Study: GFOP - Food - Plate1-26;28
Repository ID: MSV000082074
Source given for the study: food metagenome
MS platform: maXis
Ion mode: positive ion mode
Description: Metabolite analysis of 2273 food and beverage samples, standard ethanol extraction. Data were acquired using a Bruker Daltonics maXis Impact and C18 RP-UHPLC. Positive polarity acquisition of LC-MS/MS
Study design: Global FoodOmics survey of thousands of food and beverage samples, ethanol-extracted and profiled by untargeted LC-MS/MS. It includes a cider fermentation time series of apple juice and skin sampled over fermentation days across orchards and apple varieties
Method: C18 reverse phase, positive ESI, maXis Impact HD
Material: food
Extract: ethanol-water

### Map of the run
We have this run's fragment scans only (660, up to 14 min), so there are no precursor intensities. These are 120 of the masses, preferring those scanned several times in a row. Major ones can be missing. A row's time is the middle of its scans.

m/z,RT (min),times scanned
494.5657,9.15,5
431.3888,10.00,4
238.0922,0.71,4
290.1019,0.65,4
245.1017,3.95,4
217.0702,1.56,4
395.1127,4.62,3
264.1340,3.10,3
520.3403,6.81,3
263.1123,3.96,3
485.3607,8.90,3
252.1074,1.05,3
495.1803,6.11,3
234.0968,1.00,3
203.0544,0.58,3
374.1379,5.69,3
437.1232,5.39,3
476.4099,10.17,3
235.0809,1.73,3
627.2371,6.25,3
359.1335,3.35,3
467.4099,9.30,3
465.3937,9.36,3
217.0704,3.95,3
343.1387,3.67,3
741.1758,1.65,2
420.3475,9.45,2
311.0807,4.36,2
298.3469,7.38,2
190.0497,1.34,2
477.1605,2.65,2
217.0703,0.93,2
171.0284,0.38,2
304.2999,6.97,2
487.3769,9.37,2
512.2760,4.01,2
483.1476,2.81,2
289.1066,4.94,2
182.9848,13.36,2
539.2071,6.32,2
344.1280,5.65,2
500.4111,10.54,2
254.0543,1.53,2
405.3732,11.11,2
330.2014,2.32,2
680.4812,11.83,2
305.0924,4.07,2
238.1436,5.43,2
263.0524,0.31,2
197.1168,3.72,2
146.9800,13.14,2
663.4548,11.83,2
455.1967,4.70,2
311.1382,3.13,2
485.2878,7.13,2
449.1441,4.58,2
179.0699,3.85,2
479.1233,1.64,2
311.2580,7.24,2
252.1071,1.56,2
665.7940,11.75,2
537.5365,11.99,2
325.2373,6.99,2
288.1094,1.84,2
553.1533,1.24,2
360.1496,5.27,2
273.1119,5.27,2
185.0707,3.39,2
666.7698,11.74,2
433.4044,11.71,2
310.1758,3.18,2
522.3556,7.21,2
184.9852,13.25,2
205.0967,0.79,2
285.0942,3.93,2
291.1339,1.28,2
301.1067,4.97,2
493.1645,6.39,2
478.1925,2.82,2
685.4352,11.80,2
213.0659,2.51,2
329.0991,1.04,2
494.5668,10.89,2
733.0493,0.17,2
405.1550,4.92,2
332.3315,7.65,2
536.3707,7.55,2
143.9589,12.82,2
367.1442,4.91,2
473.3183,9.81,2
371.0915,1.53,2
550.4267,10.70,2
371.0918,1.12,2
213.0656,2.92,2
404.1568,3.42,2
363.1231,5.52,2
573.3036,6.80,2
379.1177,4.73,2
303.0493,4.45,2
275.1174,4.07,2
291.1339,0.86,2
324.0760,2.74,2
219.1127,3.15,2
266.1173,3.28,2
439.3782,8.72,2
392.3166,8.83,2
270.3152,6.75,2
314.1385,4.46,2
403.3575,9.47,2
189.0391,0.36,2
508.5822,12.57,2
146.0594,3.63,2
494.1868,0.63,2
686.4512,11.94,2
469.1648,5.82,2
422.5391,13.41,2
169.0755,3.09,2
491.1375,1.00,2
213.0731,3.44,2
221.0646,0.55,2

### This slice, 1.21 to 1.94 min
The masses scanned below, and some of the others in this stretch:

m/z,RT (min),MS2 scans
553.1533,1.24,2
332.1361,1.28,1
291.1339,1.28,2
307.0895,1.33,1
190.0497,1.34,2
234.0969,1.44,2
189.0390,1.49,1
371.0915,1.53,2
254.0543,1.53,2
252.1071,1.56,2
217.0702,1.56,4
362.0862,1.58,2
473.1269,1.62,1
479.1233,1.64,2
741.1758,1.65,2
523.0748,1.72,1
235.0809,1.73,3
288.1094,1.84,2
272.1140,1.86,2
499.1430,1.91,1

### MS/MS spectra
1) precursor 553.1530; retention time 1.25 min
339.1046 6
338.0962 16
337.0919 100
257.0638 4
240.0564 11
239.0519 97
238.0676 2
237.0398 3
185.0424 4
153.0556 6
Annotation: Best ion formula, uncertain: C23H30NaO14+.
Peaks: m/z 339.1046 C14H20NaO8+ | m/z 337.0919 C16H17O8+ | m/z 257.0638 C11H13O7+ | m/z 239.0519 C9H12NaO6+

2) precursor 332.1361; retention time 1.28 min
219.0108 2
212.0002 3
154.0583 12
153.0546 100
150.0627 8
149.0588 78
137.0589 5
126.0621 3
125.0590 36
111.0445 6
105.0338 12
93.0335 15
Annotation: By mass alone: 153.0546 C8H9O3+, 111.0445 C6H7O2+, 93.0335 C6H5O+.

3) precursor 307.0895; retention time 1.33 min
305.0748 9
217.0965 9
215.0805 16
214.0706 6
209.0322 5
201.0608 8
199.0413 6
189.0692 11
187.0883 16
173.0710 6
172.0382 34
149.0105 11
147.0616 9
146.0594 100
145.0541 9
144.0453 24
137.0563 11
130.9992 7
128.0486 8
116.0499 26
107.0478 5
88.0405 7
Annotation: By mass alone: 128.0486 C9H6N+, 116.0499 C8H6N+.

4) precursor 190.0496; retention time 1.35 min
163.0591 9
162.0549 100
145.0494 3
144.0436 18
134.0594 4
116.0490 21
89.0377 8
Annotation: Neutral formula C10H7NO3 ([M+H]+); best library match Kynurenic acid, SMILES O=C(O)c1cc(=O)c2ccccc2[nH]1.
Peaks: m/z 162.0549 C9H8NO2+ | m/z 144.0436 C9H6NO+ | m/z 134.0594 C8H8NO+ | m/z 116.0490 C8H6N+ | m/z 89.0377 C7H5+

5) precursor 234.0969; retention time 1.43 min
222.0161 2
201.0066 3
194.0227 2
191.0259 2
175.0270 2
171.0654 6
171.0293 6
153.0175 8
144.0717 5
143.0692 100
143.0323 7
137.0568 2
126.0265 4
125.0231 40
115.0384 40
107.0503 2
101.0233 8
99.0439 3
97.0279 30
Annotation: C9H16NO6+; most likely C9H12O6 as [M+NH4]+. No structure assigned.
Peaks: m/z 171.0654 C8H11O4+ | m/z 153.0175 C7H5O4+ | m/z 143.0692 C7H11O3+ | m/z 125.0231 C6H5O3+ | m/z 115.0384 C5H7O3+ | m/z 101.0233 C4H5O3+ | m/z 97.0279 C5H5O2+

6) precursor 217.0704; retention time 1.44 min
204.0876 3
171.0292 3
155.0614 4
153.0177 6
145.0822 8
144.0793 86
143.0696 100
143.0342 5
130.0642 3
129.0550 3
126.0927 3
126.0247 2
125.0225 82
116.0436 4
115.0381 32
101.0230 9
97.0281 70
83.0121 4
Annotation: C9H13O6+; most likely C9H12O6 as [M+H]+. No structure assigned.
Peaks: m/z 153.0177 C7H5O4+ | m/z 143.0696 C7H11O3+ | m/z 143.0342 C6H7O4+ | m/z 125.0225 C6H5O3+ | m/z 115.0381 C5H7O3+ | m/z 101.0230 C4H5O3+ | m/z 97.0281 C5H5O2+ | m/z 83.0121 C4H3O2+

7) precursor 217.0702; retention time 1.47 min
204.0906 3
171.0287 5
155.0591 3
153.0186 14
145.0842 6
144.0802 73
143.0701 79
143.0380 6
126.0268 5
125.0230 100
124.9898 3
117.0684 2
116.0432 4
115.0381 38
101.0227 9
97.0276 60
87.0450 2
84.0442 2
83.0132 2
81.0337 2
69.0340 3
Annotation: C9H13O6+; most likely C9H12O6 as [M+H]+. No structure assigned.
Peaks: m/z 171.0287 C7H7O5+ | m/z 153.0186 C7H5O4+ | m/z 143.0701 C7H11O3+ | m/z 125.0230 C6H5O3+ | m/z 115.0381 C5H7O3+ | m/z 101.0227 C4H5O3+ | m/z 97.0276 C5H5O2+

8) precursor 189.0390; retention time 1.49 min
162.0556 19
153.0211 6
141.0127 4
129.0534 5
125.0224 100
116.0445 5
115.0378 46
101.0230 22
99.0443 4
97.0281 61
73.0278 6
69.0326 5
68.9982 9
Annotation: Composition C7H9O6+; not identified further.
Peaks: m/z 125.0224 C6H5O3+ | m/z 115.0378 C5H7O3+ | m/z 101.0230 C4H5O3+ | m/z 99.0443 C5H7O2+ | m/z 97.0281 C5H5O2+ | m/z 73.0278 C3H5O2+ | m/z 69.0326 C4H5O+

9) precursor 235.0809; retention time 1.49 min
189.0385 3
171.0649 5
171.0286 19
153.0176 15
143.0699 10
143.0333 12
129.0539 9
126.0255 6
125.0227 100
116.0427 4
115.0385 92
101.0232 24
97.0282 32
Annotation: C9H15O7+; most likely C9H14O7 as [M+H]+. No structure assigned. Likely class: Carboxylic acids and derivatives.
Peaks: m/z 171.0649 C8H11O4+ | m/z 171.0286 C7H7O5+ | m/z 153.0176 C7H5O4+ | m/z 143.0699 C7H11O3+ | m/z 143.0333 C6H7O4+ | m/z 129.0539 C6H9O3+ | m/z 125.0227 C6H5O3+ | m/z 115.0385 C5H7O3+ | m/z 101.0232 C4H5O3+ | m/z 97.0282 C5H5O2+

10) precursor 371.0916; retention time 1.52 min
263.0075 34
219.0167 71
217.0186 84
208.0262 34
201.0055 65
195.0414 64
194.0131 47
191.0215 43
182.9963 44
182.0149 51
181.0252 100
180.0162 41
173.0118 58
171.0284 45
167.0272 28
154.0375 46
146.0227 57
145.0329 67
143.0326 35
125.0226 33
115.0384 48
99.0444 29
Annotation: By mass alone: 115.0384 C5H7O3+, 99.0444 C5H7O2+.

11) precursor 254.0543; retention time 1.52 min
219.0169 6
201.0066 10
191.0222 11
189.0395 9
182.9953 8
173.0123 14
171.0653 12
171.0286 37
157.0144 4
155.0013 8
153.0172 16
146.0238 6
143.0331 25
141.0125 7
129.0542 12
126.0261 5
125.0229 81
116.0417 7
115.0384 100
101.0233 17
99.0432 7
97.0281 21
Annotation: By mass alone: 125.0229 C6H5O3+, 115.0384 C5H7O3+, 101.0233 C4H5O3+, 97.0281 C5H5O2+.

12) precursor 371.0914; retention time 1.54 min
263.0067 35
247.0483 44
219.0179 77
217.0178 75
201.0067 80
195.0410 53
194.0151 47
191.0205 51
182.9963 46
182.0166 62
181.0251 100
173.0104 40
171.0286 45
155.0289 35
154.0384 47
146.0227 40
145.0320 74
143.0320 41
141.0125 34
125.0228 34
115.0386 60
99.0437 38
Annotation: By mass alone: 171.0286 C7H7O5+, 125.0228 C6H5O3+, 115.0386 C5H7O3+, 99.0437 C5H7O2+.

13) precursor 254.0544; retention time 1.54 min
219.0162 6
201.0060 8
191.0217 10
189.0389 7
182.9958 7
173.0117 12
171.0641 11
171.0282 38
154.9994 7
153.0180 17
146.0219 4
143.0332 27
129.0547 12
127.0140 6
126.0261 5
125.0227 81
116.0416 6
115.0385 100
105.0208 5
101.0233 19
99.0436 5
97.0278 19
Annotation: By mass alone: 115.0385 C5H7O3+, 101.0233 C4H5O3+.

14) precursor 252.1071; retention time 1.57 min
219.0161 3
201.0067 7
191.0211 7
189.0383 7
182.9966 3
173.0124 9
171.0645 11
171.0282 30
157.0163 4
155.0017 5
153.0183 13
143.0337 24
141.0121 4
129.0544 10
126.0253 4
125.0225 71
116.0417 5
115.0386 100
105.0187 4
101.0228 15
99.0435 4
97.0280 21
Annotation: C9H18NO7+; most likely C9H14O7 as [M+NH4]+. No structure assigned.
Peaks: m/z 189.0383 C7H9O6+ | m/z 171.0645 C8H11O4+ | m/z 171.0282 C7H7O5+ | m/z 153.0183 C7H5O4+ | m/z 143.0337 C6H7O4+ | m/z 129.0544 C6H9O3+ | m/z 125.0225 C6H5O3+ | m/z 115.0386 C5H7O3+ | m/z 101.0228 C4H5O3+ | m/z 99.0435 C5H7O2+ | m/z 97.0280 C5H5O2+

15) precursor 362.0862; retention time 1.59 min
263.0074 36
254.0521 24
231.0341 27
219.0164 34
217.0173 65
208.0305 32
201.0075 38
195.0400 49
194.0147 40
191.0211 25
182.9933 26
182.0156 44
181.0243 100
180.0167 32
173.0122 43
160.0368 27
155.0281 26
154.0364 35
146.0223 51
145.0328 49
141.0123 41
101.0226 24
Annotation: By mass alone: 101.0226 C4H5O3+.

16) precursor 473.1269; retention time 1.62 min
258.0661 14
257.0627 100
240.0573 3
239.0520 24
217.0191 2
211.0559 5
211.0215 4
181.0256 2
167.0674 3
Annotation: C18H26NaO13+; most likely C18H26O13 as [M+Na]+. No structure assigned. Likely class: Carboxylic acids and derivatives.
Peaks: m/z 257.0627 C9H14NaO7+ | m/z 239.0520 C9H12NaO6+ | m/z 211.0215 C7H8NaO6+

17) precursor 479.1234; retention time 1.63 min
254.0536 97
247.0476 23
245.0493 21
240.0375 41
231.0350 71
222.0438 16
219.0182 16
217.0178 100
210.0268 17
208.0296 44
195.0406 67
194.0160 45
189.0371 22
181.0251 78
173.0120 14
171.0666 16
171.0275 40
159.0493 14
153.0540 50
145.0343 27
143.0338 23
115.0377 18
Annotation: By mass alone: 153.0540 C8H9O3+.

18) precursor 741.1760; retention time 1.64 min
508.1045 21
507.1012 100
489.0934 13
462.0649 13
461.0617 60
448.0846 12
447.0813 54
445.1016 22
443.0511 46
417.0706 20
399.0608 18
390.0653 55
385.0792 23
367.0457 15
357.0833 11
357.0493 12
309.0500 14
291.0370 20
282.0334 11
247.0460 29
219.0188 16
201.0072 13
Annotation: Neutral losses: C12H20O10 to 417.0706. Candidate ion formulas, none certain: C34H33N2O17+ 0.12.

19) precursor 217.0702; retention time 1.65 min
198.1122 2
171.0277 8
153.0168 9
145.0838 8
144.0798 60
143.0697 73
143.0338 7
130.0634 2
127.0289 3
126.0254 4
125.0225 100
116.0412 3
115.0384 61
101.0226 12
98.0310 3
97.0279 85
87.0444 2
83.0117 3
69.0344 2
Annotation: C9H13O6+; most likely C9H12O6 as [M+H]+. No structure assigned.
Peaks: m/z 171.0277 C7H7O5+ | m/z 153.0168 C7H5O4+ | m/z 143.0697 C7H11O3+ | m/z 143.0338 C6H7O4+ | m/z 125.0225 C6H5O3+ | m/z 115.0384 C5H7O3+ | m/z 101.0226 C4H5O3+ | m/z 97.0279 C5H5O2+

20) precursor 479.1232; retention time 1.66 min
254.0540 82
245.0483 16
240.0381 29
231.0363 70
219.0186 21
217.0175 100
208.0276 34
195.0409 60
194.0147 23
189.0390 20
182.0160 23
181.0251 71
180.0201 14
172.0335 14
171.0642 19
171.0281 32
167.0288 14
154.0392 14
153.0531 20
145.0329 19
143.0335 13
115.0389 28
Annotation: By mass alone: 143.0335 C6H7O4+, 115.0389 C5H7O3+.

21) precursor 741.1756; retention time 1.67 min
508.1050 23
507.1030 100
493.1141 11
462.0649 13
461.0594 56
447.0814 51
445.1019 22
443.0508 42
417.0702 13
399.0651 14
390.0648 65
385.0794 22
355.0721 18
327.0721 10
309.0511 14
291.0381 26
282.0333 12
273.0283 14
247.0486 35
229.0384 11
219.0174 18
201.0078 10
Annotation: Neutral losses: C12H20O10 to 417.0702. Candidate ion formulas, none certain: C34H33N2O17+ 0.09.

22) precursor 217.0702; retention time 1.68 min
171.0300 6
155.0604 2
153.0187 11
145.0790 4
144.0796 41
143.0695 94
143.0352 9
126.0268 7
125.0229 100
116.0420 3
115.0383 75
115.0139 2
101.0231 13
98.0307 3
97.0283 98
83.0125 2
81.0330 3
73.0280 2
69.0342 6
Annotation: C9H13O6+; most likely C9H12O6 as [M+H]+. No structure assigned.
Peaks: m/z 153.0187 C7H5O4+ | m/z 143.0695 C7H11O3+ | m/z 125.0229 C6H5O3+ | m/z 115.0383 C5H7O3+ | m/z 101.0231 C4H5O3+ | m/z 97.0283 C5H5O2+ | m/z 69.0342 C4H5O+

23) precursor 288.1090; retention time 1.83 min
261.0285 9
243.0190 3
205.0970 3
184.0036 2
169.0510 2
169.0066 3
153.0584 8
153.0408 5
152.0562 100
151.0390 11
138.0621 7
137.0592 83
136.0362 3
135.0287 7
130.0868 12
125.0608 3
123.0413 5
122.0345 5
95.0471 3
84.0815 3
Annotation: Candidate ion formulas, none certain: C13H14N5O3+ 0.71. Top candidate: [M+H]+ of C13H13N5O3. Assuming C13H14N5O3+: fragments: 153.0408 C5H5N4O2+, 152.0562 C5H6N5O+, 151.0390 C8H7O3+, 137.0592 C8H9O2+, 122.0345 C5H4N3O+.

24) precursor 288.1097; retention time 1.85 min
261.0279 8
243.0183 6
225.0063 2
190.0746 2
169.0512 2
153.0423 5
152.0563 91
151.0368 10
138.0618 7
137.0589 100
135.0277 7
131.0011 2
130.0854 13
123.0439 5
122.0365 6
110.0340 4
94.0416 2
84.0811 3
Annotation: Unknown.

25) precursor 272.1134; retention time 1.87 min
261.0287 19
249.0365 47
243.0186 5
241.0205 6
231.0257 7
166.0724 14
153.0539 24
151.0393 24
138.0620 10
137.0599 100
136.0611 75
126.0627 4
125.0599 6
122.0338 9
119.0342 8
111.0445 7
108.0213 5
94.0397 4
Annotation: By mass alone: 137.0599 C8H9O2+, 125.0599 C7H9O2+, 122.0338 C5H4N3O+, 111.0445 C6H7O2+.

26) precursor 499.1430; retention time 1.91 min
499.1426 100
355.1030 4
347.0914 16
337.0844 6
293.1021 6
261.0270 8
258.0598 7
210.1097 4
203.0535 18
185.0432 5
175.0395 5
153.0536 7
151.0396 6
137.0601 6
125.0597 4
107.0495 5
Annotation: By mass alone: 125.0597 C7H9O2+, 107.0495 C7H7O+.

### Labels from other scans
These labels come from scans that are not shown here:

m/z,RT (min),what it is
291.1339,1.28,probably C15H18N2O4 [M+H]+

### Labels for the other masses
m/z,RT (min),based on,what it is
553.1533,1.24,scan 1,tentatively C23H30NaO14+
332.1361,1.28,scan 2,unlabelled
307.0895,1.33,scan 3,unlabelled
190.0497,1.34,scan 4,"putatively Kynurenic acid, C10H7NO3 [M+H]+"
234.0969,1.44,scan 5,probably C9H12O6 [M+NH4]+
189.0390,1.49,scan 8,C7H9O6+
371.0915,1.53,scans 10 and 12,unlabelled
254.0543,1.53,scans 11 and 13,unlabelled
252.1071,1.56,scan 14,probably C9H14O7 [M+NH4]+
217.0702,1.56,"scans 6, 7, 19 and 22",probably C9H12O6 [M+H]+
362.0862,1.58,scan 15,unlabelled
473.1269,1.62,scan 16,probably C18H26O13 [M+Na]+
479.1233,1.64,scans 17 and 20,unlabelled
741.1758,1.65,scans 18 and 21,unlabelled
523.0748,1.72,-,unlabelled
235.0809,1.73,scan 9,probably C9H14O7 [M+H]+
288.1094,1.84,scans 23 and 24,unlabelled
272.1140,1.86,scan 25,unlabelled
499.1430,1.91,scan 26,unlabelled